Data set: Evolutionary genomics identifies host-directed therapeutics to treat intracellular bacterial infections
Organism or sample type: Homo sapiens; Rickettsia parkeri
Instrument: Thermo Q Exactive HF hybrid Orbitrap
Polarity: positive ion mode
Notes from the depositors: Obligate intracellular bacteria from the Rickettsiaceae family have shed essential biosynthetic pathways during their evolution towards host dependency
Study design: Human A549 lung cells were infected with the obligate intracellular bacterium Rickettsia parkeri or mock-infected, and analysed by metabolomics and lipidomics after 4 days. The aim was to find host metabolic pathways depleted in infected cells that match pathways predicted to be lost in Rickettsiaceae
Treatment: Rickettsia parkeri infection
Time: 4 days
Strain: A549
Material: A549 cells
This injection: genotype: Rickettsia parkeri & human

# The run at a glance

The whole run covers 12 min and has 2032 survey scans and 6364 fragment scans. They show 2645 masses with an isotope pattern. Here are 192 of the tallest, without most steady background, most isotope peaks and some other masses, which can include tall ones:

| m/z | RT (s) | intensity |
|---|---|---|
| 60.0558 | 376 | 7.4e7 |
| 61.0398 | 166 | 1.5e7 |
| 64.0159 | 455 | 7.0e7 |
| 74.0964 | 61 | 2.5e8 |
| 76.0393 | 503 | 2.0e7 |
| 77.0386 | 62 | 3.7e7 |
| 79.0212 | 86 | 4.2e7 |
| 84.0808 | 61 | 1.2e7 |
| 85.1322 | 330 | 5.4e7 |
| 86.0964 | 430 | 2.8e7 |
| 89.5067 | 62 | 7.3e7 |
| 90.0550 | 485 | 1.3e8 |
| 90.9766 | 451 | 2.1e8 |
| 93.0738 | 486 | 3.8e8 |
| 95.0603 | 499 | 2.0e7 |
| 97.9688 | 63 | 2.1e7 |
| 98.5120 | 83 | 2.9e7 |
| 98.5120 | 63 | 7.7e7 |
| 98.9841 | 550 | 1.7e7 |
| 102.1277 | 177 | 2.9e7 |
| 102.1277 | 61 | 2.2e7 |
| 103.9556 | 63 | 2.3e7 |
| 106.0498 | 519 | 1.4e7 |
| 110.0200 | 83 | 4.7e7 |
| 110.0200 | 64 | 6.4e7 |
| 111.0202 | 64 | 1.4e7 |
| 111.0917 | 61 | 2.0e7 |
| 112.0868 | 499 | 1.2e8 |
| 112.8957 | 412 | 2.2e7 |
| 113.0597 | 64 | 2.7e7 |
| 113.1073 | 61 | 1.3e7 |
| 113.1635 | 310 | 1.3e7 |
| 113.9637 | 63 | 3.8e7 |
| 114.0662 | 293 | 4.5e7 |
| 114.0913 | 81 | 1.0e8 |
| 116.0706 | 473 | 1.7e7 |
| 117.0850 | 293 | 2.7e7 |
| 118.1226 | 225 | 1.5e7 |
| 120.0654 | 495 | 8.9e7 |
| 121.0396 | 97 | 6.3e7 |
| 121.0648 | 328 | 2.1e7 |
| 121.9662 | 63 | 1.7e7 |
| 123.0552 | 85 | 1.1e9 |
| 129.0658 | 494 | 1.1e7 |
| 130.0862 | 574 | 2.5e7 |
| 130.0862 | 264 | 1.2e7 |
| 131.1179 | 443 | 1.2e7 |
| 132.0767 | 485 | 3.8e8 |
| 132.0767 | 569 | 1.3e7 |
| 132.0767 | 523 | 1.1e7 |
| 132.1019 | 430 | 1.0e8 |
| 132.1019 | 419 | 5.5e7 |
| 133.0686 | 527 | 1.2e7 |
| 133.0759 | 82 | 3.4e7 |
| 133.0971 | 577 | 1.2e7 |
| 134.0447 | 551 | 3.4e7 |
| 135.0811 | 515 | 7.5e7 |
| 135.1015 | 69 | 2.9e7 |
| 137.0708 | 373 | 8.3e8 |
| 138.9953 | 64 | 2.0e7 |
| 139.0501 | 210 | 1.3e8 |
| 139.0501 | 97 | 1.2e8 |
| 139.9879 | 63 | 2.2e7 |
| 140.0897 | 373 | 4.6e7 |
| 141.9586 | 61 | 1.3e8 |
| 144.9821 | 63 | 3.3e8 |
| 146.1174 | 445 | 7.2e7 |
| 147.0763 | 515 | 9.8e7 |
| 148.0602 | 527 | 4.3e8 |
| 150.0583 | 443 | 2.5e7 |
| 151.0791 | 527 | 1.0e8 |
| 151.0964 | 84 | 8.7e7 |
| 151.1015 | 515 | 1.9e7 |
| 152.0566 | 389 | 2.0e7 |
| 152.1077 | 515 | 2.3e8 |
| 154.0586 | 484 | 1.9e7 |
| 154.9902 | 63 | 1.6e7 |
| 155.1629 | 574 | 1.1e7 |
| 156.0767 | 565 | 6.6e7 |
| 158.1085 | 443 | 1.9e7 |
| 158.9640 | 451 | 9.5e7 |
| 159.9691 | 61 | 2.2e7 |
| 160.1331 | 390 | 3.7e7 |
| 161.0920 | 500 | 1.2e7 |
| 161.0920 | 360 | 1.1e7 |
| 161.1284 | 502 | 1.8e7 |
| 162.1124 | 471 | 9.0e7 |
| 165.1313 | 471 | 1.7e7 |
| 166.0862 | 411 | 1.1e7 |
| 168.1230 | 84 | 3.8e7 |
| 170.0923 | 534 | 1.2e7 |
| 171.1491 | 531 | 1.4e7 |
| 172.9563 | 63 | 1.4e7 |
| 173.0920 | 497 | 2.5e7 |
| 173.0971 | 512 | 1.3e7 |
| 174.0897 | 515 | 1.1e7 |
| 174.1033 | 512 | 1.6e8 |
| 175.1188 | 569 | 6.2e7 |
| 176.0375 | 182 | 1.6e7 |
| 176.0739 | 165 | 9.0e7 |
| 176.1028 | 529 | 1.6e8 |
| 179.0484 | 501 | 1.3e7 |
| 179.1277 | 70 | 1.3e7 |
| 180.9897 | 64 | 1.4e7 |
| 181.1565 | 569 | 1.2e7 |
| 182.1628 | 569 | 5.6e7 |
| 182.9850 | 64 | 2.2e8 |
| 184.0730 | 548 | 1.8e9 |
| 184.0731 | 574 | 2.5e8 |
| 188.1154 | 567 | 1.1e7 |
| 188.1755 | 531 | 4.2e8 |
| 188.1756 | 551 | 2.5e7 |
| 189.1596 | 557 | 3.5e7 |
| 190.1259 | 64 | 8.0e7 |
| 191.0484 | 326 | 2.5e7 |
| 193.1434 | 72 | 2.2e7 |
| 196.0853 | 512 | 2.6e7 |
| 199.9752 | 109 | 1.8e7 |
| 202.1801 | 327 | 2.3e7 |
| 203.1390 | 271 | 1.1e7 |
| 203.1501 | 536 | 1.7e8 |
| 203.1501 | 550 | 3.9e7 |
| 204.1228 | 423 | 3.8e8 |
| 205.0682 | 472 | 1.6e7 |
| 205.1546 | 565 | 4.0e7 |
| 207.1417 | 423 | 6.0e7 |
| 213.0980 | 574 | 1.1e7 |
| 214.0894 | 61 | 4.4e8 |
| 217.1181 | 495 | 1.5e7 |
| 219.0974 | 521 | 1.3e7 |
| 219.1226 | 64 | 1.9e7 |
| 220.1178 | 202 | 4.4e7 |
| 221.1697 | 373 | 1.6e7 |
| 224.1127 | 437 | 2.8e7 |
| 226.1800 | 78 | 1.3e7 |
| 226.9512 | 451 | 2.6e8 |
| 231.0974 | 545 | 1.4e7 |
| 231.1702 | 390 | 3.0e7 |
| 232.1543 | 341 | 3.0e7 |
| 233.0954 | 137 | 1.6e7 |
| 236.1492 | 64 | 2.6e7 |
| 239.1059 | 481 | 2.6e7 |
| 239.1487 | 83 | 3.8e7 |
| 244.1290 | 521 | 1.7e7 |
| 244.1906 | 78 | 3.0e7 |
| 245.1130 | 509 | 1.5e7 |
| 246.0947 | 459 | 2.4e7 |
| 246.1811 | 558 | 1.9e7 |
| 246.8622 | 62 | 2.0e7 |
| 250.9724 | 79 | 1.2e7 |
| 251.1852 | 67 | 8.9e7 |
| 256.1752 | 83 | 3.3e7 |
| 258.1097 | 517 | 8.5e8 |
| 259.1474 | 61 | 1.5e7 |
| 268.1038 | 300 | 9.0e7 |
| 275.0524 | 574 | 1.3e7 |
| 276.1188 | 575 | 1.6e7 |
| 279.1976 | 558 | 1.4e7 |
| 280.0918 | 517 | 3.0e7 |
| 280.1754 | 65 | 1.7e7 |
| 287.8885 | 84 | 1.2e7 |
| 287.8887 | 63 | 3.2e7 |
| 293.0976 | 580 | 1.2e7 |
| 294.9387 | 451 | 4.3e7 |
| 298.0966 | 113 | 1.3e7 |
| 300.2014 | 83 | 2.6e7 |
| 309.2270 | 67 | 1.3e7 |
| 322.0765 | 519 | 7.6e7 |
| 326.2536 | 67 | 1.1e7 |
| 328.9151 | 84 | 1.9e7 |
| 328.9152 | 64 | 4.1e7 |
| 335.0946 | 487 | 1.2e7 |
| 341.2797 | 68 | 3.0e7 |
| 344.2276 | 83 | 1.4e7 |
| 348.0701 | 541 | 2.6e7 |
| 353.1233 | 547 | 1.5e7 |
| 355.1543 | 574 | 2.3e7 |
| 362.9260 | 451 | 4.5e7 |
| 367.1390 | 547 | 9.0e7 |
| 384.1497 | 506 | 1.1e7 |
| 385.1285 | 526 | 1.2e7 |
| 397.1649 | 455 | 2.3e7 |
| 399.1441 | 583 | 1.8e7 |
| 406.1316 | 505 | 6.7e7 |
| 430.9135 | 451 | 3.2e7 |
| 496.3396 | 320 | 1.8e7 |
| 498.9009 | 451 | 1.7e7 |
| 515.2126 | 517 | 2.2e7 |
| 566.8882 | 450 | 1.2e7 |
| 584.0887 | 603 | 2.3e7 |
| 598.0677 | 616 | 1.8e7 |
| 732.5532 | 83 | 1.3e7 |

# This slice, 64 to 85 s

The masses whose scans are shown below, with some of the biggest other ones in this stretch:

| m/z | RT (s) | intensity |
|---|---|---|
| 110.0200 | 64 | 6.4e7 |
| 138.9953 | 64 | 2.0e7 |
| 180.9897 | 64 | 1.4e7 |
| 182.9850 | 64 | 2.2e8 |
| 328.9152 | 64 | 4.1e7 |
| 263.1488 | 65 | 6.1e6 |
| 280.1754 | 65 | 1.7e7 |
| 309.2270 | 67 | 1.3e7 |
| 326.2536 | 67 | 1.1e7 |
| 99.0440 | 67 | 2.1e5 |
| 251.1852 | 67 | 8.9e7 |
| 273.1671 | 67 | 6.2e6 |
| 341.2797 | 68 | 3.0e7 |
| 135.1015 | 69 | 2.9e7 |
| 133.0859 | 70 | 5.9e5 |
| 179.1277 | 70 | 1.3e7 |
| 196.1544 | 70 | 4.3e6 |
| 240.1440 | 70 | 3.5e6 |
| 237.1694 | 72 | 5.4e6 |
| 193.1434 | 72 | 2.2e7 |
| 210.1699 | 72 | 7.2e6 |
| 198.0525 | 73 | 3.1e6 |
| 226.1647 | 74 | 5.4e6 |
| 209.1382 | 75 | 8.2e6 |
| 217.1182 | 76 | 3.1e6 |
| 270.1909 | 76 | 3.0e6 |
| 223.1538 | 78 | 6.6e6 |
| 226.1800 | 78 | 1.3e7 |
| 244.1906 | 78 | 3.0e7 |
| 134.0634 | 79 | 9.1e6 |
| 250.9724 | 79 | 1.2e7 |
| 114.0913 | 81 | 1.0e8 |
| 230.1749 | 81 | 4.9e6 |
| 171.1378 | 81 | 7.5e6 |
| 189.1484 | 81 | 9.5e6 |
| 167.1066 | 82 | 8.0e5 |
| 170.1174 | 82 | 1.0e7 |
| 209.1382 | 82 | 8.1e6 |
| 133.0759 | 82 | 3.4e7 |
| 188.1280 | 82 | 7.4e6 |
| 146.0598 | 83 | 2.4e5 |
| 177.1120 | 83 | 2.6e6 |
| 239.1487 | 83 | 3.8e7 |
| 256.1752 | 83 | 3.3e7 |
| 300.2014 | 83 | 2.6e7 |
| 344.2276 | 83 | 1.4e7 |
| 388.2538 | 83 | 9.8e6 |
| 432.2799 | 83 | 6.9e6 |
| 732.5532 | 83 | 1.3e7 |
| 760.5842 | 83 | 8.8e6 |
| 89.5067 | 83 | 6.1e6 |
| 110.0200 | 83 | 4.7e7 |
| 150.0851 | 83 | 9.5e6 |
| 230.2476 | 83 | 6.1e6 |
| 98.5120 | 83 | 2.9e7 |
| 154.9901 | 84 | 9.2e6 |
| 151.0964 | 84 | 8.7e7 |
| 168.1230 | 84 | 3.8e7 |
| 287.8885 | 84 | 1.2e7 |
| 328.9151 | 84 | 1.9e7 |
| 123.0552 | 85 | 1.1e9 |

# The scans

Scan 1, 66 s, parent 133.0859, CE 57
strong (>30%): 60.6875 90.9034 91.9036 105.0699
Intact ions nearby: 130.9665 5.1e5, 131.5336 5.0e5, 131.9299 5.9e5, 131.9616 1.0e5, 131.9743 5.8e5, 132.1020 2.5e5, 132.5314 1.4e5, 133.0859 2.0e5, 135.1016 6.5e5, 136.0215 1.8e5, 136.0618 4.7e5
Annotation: Composition C6H13O3+; not identified further. This scan alone may not settle the call. Much of the strong signal is not assigned to this ion.

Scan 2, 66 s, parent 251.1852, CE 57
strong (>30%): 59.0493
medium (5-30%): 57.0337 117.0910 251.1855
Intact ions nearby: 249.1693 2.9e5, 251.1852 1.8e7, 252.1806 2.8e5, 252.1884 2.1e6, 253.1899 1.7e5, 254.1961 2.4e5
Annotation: Tentatively Tetrapropylene glycol, CC(O)COC(C)COC(C)COC(C)CO (C12H26O5, [M+H]+).
Assigned peaks: m/z 251.1855 C12H27O5+ precursor; m/z 117.0910 C6H13O2+; m/z 59.0493 C3H7O+; m/z 57.0337 C3H5O+
Candidates for C12H26O5 [M+H]+, with the chance of each: Tetrapropylene glycol, CC(O)COC(C)COC(C)COC(C)CO, p=54%; CC(O)COCC(C)OC(C)COCC(C)O, p=7%; 1-[2-[2-(2-hydroxypropoxy)propoxy]propoxy]propan-2-ol, CC(O)COCC(C)OCC(C)OCC(C)O, p=6%; 3-[3-[3-(3-hydroxypropoxy)propoxy]propoxy]propan-1-ol, OCCCOCCCOCCCOCCCO, p=4%; not listed, p=29%

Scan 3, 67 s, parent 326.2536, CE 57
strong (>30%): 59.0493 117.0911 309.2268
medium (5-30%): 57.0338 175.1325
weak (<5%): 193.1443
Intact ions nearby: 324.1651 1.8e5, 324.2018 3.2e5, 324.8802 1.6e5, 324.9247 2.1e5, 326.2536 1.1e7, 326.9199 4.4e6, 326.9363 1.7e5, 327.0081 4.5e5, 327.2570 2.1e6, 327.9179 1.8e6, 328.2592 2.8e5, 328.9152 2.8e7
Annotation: Likely PPG (5), CC(O)COC(C)COC(C)COC(C)COC(C)CO (C15H32O6, [M+NH4]+).
Assigned peaks: m/z 309.2268 C15H33O6+ (NH3 lost); m/z 193.1443 C9H21O4+; m/z 175.1325 C9H19O3+; m/z 117.0911 C6H13O2+; m/z 59.0493 C3H7O+; m/z 57.0338 C3H5O+
Candidates for C15H32O6 [M+NH4]+, with the chance of each: PPG (5), CC(O)COC(C)COC(C)COC(C)COC(C)CO, p=71%; OCCCOCCCOCCCOCCCOCCCO, p=9%; CC(O)COCC(C)OC(C)COCC(C)OC(C)CO, p=3%; not listed, p=17%

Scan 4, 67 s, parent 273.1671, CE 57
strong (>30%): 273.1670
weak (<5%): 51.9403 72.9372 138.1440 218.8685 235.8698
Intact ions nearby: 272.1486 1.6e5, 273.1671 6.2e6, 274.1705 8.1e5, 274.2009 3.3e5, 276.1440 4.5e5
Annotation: Elutes with scan 2, and the two masses fit one molecule, C12H26O5, as [M+H]+ there and [M+Na]+ here. So this ion is probably C12H26NaO5+.

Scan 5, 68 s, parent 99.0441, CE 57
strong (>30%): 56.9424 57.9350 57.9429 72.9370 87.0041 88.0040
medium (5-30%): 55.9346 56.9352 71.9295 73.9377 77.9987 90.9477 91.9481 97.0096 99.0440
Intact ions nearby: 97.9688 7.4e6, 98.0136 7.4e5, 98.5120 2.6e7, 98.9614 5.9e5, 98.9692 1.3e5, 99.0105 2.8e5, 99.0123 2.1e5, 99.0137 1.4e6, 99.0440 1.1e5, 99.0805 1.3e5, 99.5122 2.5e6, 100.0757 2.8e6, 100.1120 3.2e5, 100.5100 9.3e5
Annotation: Composition C5H7O2+; not identified further. May be an in-source fragment. Much of the strong signal is not assigned to this ion. The spectrum may be mixed.

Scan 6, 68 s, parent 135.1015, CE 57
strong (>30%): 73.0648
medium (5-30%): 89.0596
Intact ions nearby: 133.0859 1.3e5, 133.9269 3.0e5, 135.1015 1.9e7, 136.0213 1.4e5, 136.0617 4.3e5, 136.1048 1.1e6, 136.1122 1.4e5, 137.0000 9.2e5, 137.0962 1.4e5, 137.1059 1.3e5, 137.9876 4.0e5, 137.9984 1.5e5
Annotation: Likely 2-(2-Ethoxyethoxy)ethanol, CCOCCOCCO (C6H14O3, [M+H]+). Likely class: Organooxygen compounds.
Assigned peaks: m/z 89.0596 C4H9O2+ (C2H6O lost); m/z 73.0648 C4H9O+ (*CCOCC)
Candidates for C6H14O3 [M+H]+, with the chance of each: 2-(2-Ethoxyethoxy)ethanol, CCOCCOCCO, p=80%; not listed, p=20%

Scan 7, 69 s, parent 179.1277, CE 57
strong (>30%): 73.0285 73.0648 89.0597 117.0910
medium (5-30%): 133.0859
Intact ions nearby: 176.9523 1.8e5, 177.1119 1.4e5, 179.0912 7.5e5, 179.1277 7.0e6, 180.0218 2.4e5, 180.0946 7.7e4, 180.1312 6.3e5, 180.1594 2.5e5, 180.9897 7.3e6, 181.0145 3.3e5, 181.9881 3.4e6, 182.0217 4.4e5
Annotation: Composition C8H19O4+; not identified further. Likely class: Organooxygen compounds.
Assigned peaks: m/z 133.0859 C6H13O3+ (C2H6O lost); m/z 117.0910 C6H13O2+ (C2H6O2 lost); m/z 89.0597 C4H9O2+ (C4H10O2 lost); m/z 73.0648 C4H9O+; m/z 73.0285 C3H5O2+

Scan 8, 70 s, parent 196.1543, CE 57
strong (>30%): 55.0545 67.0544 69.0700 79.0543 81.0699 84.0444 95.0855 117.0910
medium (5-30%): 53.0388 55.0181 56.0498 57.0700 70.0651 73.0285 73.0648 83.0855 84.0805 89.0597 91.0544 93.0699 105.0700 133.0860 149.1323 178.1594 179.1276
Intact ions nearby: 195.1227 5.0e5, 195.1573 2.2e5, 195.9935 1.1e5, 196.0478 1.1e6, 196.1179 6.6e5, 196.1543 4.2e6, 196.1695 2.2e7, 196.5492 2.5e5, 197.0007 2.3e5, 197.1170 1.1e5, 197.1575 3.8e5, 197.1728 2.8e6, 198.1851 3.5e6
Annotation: Composition C8H22NO4+; not identified further. Likely class: Organooxygen compounds. Another ion of the same compound would help confirm this.
Assigned peaks: m/z 179.1276 C8H19O4+ (NH3 lost); m/z 133.0860 C6H13O3+; m/z 117.0910 C6H13O2+; m/z 95.0855 C7H11+; m/z 93.0699 C7H9+; m/z 91.0544 C7H7+; m/z 89.0597 C4H9O2+; m/z 83.0855 C6H11+; m/z 81.0699 C6H9+; m/z 79.0543 C6H7+; m/z 73.0648 C4H9O+; m/z 73.0285 C3H5O2+; m/z 69.0700 C5H9+; m/z 67.0544 C5H7+; m/z 57.0700 C4H9+; m/z 55.0545 C4H7+; m/z 55.0181 C3H3O+; m/z 53.0388 C4H5+

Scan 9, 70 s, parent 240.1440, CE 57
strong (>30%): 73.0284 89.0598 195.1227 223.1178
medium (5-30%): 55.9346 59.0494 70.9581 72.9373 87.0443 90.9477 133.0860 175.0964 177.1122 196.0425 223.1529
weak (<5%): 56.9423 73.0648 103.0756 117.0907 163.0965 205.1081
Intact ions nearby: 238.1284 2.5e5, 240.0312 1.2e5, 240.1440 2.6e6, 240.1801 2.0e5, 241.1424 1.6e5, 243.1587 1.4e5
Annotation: Composition C9H22NO6+; not identified further. Likely class: Carboxylic acids and derivatives.
Assigned peaks: m/z 223.1178 C9H19O6+ (NH3 lost); m/z 195.1227 C8H19O5+ (CH3NO lost); m/z 177.1122 C8H17O4+ (CH5NO2 lost); m/z 175.0964 C8H15O4+; m/z 133.0860 C6H13O3+; m/z 117.0907 C6H13O2+; m/z 89.0598 C4H9O2+; m/z 87.0443 C4H7O2+; m/z 73.0648 C4H9O+; m/z 73.0284 C3H5O2+; m/z 59.0494 C3H7O+

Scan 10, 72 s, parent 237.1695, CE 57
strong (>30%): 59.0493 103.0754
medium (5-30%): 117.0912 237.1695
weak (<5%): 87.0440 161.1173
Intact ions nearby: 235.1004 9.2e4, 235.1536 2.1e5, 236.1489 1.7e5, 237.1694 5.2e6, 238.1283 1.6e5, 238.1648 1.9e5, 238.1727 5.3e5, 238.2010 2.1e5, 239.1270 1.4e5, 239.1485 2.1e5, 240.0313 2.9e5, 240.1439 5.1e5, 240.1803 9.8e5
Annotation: Likely formula C11H24O5 ([M+H]+, ion C11H25O5+).
Assigned peaks: m/z 237.1695 C11H25O5+ precursor; m/z 161.1173 C8H17O3+ (C3H8O2 lost); m/z 117.0912 C6H13O2+; m/z 103.0754 C5H11O2+; m/z 87.0440 C4H7O2+; m/z 59.0493 C3H7O+

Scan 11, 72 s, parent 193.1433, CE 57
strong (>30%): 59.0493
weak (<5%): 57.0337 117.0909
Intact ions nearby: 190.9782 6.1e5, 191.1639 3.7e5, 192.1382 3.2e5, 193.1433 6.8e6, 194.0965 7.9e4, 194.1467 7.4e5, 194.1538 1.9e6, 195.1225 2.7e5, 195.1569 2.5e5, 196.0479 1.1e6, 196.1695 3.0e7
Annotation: Likely formula C9H20O4 ([M+H]+, ion C9H21O4+).
Assigned peaks: m/z 117.0909 C6H13O2+ (C3H8O2 lost); m/z 59.0493 C3H7O+; m/z 57.0337 C3H5O+
Candidates for C9H20O4 [M+H]+, with the chance of each: 2-[2-(2-hydroxypropoxy)propoxy]propan-1-ol, CC(O)COC(C)COC(C)CO, p=21%; 3-[3-(3-hydroxypropoxy)propoxy]propan-1-ol, OCCCOCCCOCCCO, p=13%; 1-[2-(2-hydroxypropoxy)propoxy]propan-2-ol, CC(O)COCC(C)OCC(C)O, p=5%; not listed, p=61%

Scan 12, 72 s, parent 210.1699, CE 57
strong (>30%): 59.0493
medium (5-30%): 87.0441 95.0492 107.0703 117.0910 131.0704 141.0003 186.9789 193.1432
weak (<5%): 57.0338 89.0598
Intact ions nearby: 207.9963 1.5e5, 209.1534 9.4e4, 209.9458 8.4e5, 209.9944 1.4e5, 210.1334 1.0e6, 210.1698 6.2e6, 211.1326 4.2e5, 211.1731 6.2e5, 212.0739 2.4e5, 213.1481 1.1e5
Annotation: Appears at about the same time as scan 11, and together they fit one molecule, C9H20O4, as [M+H]+ there and [M+NH4]+ here. The ion is then C9H24NO4+.
Assigned peaks: m/z 193.1432 C9H21O4+ (NH3 lost); m/z 117.0910 C6H13O2+; m/z 107.0703 C4H11O3+; m/z 95.0492 C6H7O+; m/z 87.0441 C4H7O2+; m/z 59.0493 C3H7O+
Candidates for C9H20O4 [M+NH4]+, with the chance of each: 1-[2-(2-hydroxypropoxy)propoxy]propan-2-ol, CC(O)COCC(C)OCC(C)O, p=14%; 3-[3-(3-hydroxypropoxy)propoxy]propan-1-ol, OCCCOCCCOCCCO, p=12%; 2-[2-(2-hydroxypropoxy)propoxy]propan-1-ol, CC(O)COC(C)COC(C)CO, p=7%; not listed, p=67%

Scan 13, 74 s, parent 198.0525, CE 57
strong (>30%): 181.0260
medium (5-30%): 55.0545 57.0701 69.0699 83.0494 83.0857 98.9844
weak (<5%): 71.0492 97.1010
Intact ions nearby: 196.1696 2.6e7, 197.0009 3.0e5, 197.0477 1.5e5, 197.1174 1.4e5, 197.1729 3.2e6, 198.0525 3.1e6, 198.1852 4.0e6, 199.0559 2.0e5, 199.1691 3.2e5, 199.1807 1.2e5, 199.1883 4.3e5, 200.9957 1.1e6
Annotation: Composition C5H13NO5P+; not identified further. Another ion of the same compound would help confirm this.
Assigned peaks: m/z 181.0260 C5H10O5P+ (NH3 lost); m/z 98.9844 H4O4P+ (C5H9NO lost); m/z 83.0494 C5H7O+; m/z 69.0699 C5H9+; m/z 57.0701 C4H9+; m/z 55.0545 C4H7+

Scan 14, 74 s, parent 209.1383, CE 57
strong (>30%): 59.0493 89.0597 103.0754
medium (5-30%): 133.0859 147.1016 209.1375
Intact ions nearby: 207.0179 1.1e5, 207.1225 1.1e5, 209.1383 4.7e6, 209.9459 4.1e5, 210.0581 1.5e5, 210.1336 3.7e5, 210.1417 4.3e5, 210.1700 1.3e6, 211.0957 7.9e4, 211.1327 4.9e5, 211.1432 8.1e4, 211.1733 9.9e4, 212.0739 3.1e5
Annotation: Composition C9H21O5+; not identified further. Likely class: Organooxygen compounds.
Assigned peaks: m/z 209.1375 C9H21O5+ precursor; m/z 147.1016 C7H15O3+ (C2H6O2 lost); m/z 133.0859 C6H13O3+ (C3H8O2 lost); m/z 103.0754 C5H11O2+; m/z 89.0597 C4H9O2+; m/z 59.0493 C3H7O+

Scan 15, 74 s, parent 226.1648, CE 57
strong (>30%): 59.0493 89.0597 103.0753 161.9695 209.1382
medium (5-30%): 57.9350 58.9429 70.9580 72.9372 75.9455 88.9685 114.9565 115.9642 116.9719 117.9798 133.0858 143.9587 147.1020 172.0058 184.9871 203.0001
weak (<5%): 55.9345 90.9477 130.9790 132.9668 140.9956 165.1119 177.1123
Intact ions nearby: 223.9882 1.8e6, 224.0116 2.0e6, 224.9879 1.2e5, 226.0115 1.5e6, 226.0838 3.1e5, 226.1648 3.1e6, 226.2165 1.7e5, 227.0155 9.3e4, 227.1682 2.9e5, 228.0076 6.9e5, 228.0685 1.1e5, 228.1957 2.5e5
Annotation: Likely COCCOCCOCCOCCO (C9H20O5, [M+NH4]+).
Assigned peaks: m/z 209.1382 C9H21O5+ (NH3 lost); m/z 177.1123 C8H17O4+; m/z 147.1020 C7H15O3+ (*CCOCCOCCOC); m/z 133.0858 C6H13O3+; m/z 103.0753 C5H11O2+ (*CCOCCOC); m/z 89.0597 C4H9O2+; m/z 59.0493 C3H7O+
Candidates for C9H20O5 [M+NH4]+, with the chance of each: COCCOCCOCCOCCO, p=79%; not listed, p=21%

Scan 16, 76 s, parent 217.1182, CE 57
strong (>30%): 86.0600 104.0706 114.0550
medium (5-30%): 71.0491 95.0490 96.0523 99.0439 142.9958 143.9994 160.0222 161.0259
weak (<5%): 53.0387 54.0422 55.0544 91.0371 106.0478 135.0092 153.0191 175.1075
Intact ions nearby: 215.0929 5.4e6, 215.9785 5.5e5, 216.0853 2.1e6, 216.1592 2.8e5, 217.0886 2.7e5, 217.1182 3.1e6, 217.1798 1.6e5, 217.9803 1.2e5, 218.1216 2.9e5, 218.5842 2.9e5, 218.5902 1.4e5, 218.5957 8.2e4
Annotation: Likely formula C9H16N2O4 ([M+H]+, ion C9H17N2O4+).
Assigned peaks: m/z 114.0550 C5H8NO2+; m/z 104.0706 C4H10NO2+; m/z 99.0439 C5H7O2+; m/z 95.0490 C6H7O+; m/z 86.0600 C4H8NO+; m/z 71.0491 C4H7O+
Candidates for C9H16N2O4 [M+H]+, with the chance of each: methyl (2S)-2-[[(2S)-2-acetamidopropanoyl]amino]propanoate, COC(=O)C(C)NC(=O)C(C)NC(C)=O, p=11%; ethyl 2-(2-acetamidopropanoylamino)acetate, CCOC(=O)CNC(=O)C(C)NC(C)=O, p=5%; not listed, p=84%

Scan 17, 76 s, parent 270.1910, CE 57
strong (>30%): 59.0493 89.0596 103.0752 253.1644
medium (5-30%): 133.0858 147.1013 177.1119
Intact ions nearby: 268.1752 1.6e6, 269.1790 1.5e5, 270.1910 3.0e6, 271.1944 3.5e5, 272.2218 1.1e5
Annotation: Best structure, with high confidence: 2,5,8,11,14-Pentaoxahexadecan-16-ol, COCCOCCOCCOCCOCCO (C11H24O6, [M+NH4]+).
Assigned peaks: m/z 253.1644 C11H25O6+ (NH3 lost); m/z 177.1119 C8H17O4+; m/z 147.1013 C7H15O3+ (*CCOCCOCCOC); m/z 133.0858 C6H13O3+; m/z 103.0752 C5H11O2+ (*CCOCCOC); m/z 89.0596 C4H9O2+; m/z 59.0493 C3H7O+
Candidates for C11H24O6 [M+NH4]+, with the chance of each: 2,5,8,11,14-Pentaoxahexadecan-16-ol, COCCOCCOCCOCCOCCO, p=90%; not listed, p=10%

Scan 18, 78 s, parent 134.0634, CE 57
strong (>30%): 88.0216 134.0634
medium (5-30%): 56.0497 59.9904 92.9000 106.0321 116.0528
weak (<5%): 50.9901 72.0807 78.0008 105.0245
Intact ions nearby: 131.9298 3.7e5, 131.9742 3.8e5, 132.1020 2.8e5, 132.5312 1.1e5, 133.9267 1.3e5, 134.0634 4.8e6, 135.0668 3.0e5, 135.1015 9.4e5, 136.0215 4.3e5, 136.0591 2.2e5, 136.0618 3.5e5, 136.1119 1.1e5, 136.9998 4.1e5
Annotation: Likely formula C5H11NOS ([M+H]+, ion C5H12NOS+).
Assigned peaks: m/z 134.0634 C5H12NOS+ precursor; m/z 116.0528 C5H10NS+ (H2O lost); m/z 106.0321 C3H8NOS+ (C2H4 lost); m/z 88.0216 C3H6NS+ (C2H6O lost); m/z 78.0008 CH4NOS+ (C4H8 lost); m/z 59.9904 CH2NS+ (C4H10O lost); m/z 56.0497 C3H6N+ (C2H6OS lost); m/z 50.9901 H3OS+ (C5H9N lost)

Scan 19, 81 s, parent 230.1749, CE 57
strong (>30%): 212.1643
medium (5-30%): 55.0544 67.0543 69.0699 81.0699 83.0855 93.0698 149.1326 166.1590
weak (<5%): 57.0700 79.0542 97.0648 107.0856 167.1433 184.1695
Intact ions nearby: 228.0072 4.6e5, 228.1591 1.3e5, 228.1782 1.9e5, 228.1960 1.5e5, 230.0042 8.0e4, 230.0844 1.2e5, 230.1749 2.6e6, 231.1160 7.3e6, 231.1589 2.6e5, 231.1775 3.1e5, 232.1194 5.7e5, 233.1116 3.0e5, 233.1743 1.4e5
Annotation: Likely formula C12H23NO3 ([M+H]+, ion C12H24NO3+). Likely class: Fatty Acyls.
Assigned peaks: m/z 212.1643 C12H22NO2+ (H2O lost); m/z 167.1433 C11H19O+ (CH5NO2 lost); m/z 166.1590 C11H20N+ (CH2O2 + H2O lost); m/z 149.1326 C11H17+; m/z 107.0856 C8H11+; m/z 93.0698 C7H9+; m/z 83.0855 C6H11+; m/z 81.0699 C6H9+; m/z 69.0699 C5H9+; m/z 67.0543 C5H7+; m/z 55.0544 C4H7+
Candidates for C12H23NO3 [M+H]+, with the chance of each: 12-amino-12-oxododecanoic acid, NC(=O)CCCCCCCCCCC(=O)O (in silico), p=21%; not listed, p=79%

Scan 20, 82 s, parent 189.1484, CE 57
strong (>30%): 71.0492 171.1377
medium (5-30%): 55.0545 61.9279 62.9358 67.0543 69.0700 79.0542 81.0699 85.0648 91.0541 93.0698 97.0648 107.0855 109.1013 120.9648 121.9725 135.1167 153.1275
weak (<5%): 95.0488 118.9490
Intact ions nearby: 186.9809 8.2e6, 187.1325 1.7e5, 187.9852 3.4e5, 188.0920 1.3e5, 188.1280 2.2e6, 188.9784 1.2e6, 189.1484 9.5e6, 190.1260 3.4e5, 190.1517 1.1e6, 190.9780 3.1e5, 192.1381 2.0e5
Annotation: Likely formula C10H20O3 ([M+H]+, ion C10H21O3+).
Assigned peaks: m/z 171.1377 C10H19O2+ (H2O lost); m/z 153.1275 C10H17O+ (2 H2O lost); m/z 135.1167 C10H15+ (3 H2O lost); m/z 109.1013 C8H13+; m/z 107.0855 C8H11+; m/z 97.0648 C6H9O+; m/z 93.0698 C7H9+; m/z 91.0541 C7H7+; m/z 85.0648 C5H9O+; m/z 81.0699 C6H9+; m/z 79.0542 C6H7+; m/z 71.0492 C4H7O+; m/z 69.0700 C5H9+; m/z 67.0543 C5H7+; m/z 55.0545 C4H7+
Candidates for C10H20O3 [M+H]+, with the chance of each: 10-Hydroxydecanoic acid, O=C(O)CCCCCCCCCO, p=6%; 2,6-Dimethyl-7-octene-2,3,6-triol, C=CC(C)(O)CCC(O)C(C)(C)O, p=4%; not listed, p=90%

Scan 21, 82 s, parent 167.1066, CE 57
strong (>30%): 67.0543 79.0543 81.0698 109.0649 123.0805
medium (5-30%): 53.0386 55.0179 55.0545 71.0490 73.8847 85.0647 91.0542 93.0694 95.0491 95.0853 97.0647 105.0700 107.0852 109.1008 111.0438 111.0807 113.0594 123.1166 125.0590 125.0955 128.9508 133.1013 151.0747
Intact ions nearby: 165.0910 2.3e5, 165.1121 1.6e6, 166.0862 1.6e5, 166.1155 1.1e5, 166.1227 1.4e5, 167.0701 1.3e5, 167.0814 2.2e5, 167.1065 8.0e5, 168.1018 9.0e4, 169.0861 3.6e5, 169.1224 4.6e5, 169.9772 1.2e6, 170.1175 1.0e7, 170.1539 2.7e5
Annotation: Likely formula C10H14O2 ([M+H]+, ion C10H15O2+).
Assigned peaks: m/z 151.0747 C9H11O2+ (CH4 lost); m/z 125.0955 C8H13O+ (C2H2O lost); m/z 125.0590 C7H9O2+ (C3H6 lost); m/z 123.1166 C9H15+ (CO2 lost); m/z 123.0805 C8H11O+ (C2H4O lost); m/z 113.0594 C6H9O2+ (C4H6 lost); m/z 111.0807 C7H11O+ (C3H4O lost); m/z 111.0438 C6H7O2+ (C4H8 lost); m/z 109.1008 C8H13+ (C2H2O2 lost); m/z 109.0649 C7H9O+ (C3H6O lost); m/z 107.0852 C8H11+ (C2H4O2 lost); m/z 105.0700 C8H9+ (C2H6O2 lost); m/z 97.0647 C6H9O+ (C4H6O lost); m/z 95.0853 C7H11+ (C3H4O2 lost); m/z 95.0491 C6H7O+ (C4H8O lost); m/z 93.0694 C7H9+ (C3H6O2 lost); m/z 91.0542 C7H7+ (C3H8O2 lost); m/z 85.0647 C5H9O+ (C5H6O lost); m/z 81.0698 C6H9+ (C4H6O2 lost); m/z 79.0543 C6H7+ (C4H8O2 lost); m/z 71.0490 C4H7O+ (C6H8O lost); m/z 67.0543 C5H7+; m/z 55.0545 C4H7+; m/z 55.0179 C3H3O+; m/z 53.0386 C4H5+

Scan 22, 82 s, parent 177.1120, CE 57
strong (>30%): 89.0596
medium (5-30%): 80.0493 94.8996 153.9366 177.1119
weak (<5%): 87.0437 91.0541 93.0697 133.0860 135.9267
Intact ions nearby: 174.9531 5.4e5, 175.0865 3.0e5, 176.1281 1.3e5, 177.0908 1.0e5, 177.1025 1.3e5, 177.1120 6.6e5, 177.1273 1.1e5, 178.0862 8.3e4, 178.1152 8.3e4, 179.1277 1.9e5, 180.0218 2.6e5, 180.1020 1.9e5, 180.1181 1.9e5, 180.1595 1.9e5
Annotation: Composition C8H17O4+; not identified further.
Assigned peaks: m/z 177.1119 C8H17O4+ precursor; m/z 133.0860 C6H13O3+ (C2H4O lost); m/z 91.0541 C7H7+; m/z 89.0596 C4H9O2+ (C4H8O2 lost)

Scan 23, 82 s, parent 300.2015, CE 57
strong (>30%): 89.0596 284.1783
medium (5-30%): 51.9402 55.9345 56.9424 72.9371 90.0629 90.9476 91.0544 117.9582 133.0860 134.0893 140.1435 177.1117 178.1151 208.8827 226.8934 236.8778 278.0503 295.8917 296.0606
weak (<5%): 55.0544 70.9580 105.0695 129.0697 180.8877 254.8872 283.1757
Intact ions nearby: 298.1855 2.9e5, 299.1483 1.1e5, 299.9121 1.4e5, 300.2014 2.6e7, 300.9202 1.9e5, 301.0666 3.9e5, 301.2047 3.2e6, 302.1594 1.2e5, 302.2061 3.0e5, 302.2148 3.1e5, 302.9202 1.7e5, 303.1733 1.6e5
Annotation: Composition C12H30NO7+; not identified further. This scan alone may not settle the call. Much of the strong signal is not assigned to this ion.

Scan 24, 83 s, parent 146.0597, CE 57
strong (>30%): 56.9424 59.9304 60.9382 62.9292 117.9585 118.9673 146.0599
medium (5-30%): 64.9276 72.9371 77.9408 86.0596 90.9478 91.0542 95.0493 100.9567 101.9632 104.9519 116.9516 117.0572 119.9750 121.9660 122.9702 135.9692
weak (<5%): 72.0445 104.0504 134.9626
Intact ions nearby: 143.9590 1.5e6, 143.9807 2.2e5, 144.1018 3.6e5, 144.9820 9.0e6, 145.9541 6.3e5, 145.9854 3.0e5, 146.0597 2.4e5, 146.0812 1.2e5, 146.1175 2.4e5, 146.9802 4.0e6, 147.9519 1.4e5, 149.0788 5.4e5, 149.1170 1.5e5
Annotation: By mass alone: 95.0493 C6H7O+, 91.0542 C7H7+. The spectrum may be mixed.

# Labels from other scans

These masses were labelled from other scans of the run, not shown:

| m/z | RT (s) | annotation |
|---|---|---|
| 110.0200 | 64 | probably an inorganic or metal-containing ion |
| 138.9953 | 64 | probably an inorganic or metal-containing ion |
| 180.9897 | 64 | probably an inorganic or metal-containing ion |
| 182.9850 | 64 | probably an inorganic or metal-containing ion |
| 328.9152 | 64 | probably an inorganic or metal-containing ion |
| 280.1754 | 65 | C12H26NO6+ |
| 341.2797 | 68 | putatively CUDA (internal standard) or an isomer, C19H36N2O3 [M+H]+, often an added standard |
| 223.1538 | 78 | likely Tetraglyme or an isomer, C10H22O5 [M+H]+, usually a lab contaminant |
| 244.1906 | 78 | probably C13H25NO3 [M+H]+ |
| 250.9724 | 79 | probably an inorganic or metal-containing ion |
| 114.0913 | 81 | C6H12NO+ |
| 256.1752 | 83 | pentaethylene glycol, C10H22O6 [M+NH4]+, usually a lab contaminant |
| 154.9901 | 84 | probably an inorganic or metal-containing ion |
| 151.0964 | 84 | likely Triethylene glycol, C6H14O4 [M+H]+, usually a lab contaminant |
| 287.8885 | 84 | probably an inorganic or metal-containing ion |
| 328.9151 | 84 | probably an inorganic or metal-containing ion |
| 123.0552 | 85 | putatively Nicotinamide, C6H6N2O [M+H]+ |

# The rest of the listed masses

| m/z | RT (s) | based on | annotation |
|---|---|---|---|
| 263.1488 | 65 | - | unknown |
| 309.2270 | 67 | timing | probably [M+H]+ of the molecule that gives 326.2536 (likely PPG (5)), usually a lab contaminant |
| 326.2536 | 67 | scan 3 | likely PPG (5), C15H32O6 [M+NH4]+, usually a lab contaminant |
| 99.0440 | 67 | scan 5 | probably C5H7O2+ (the spectrum may be mixed) |
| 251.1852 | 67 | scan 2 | tentatively Tetrapropylene glycol, C12H26O5 [M+H]+, usually a lab contaminant |
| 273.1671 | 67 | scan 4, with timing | probably [M+Na]+ of the molecule that gives 251.1852 (tentatively Tetrapropylene glycol), usually a lab contaminant |
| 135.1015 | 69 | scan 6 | likely 2-(2-Ethoxyethoxy)ethanol, C6H14O3 [M+H]+, usually a lab contaminant |
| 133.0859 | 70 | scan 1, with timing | C6H13O3+, probably an in-source fragment of the molecule that gives 240.1440 (C9H22NO6+) |
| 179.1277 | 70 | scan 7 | C8H19O4+ |
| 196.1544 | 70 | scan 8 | probably C8H22NO4+ |
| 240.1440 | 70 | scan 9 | C9H22NO6+ |
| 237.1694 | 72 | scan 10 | probably C11H24O5 [M+H]+ |
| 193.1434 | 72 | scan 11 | probably C9H20O4 [M+H]+ |
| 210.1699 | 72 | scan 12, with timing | probably [M+NH4]+ of the molecule that gives 193.1434 (C9H20O4) |
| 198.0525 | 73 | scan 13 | probably C5H13NO5P+ |
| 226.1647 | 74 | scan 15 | likely COCCOCCOCCOCCO, C9H20O5 [M+NH4]+, usually a lab contaminant |
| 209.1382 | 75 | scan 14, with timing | probably [M+H]+ of the molecule that gives 226.1647 (likely COCCOCCOCCOCCO), usually a lab contaminant |
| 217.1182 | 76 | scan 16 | probably C9H16N2O4 [M+H]+ |
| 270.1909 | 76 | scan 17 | 2,5,8,11,14-Pentaoxahexadecan-16-ol, C11H24O6 [M+NH4]+, usually a lab contaminant |
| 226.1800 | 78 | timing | probably [M+H-H2O]+ of the molecule that gives 244.1906 (C13H25NO3) |
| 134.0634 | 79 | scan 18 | probably C5H11NOS [M+H]+ |
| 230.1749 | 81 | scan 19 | probably C12H23NO3 [M+H]+ |
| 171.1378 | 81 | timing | probably [M+H-H2O]+ of the molecule that gives 189.1484 (C10H20O3) |
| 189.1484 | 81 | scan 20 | probably C10H20O3 [M+H]+ |
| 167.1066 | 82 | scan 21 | probably C10H14O2 [M+H]+ |
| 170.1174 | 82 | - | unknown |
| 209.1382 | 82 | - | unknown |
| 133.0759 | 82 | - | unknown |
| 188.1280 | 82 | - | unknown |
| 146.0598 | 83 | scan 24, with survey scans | probably an isotope peak of 144.0655 |
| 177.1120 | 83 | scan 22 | C8H17O4+ |
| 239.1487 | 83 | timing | probably [M+H]+ of the molecule that gives 256.1752 (pentaethylene glycol), usually a lab contaminant |
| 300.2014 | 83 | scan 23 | probably C12H30NO7+ (the spectrum may be mixed), in a PEG-type series, so probably a contaminant |
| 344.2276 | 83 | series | probably a PEG-type polymer or detergent, in a series with steps of C2H4O |
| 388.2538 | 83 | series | probably a PEG-type polymer or detergent, in a series with steps of C2H4O |
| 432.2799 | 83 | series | probably a PEG-type polymer or detergent, in a series with steps of C2H4O |
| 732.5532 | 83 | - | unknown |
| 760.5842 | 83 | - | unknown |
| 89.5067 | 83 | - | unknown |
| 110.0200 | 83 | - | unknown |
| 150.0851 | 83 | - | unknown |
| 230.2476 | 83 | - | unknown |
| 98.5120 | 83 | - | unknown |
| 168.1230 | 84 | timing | probably [M+NH4]+ of the molecule that gives 151.0964 (likely Triethylene glycol), usually a lab contaminant |

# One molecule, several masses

- At 67 s, 2 masses probably come from one molecule, likely PPG (5) (C15H32O6), usually a lab contaminant: 326.2536 [M+NH4]+ and 309.2270 [M+H]+.
- At 67 s, 2 masses probably come from one molecule, tentatively Tetrapropylene glycol (C12H26O5), usually a lab contaminant: 251.1852 [M+H]+ and 273.1671 [M+Na]+.
- At 72 s, 2 masses probably come from one molecule, C9H20O4: 193.1434 [M+H]+ and 210.1699 [M+NH4]+.
- At 74 s, 2 masses probably come from one molecule, likely COCCOCCOCCOCCO (C9H20O5), usually a lab contaminant: 226.1647 [M+NH4]+ and 209.1382 [M+H]+.
- At 78 s, 2 masses probably come from one molecule, C13H25NO3: 244.1906 [M+H]+ and 226.1800 [M+H-H2O]+.
- At 81 s, 2 masses probably come from one molecule, C10H20O3: 189.1484 [M+H]+ and 171.1378 [M+H-H2O]+.
- At 83 s, 2 masses probably come from one molecule, pentaethylene glycol (C10H22O6), usually a lab contaminant: 256.1752 [M+NH4]+ and 239.1487 [M+H]+.
- At 84 s, 2 masses probably come from one molecule, likely Triethylene glycol (C6H14O4), usually a lab contaminant: 151.0964 [M+H]+ and 168.1230 [M+NH4]+.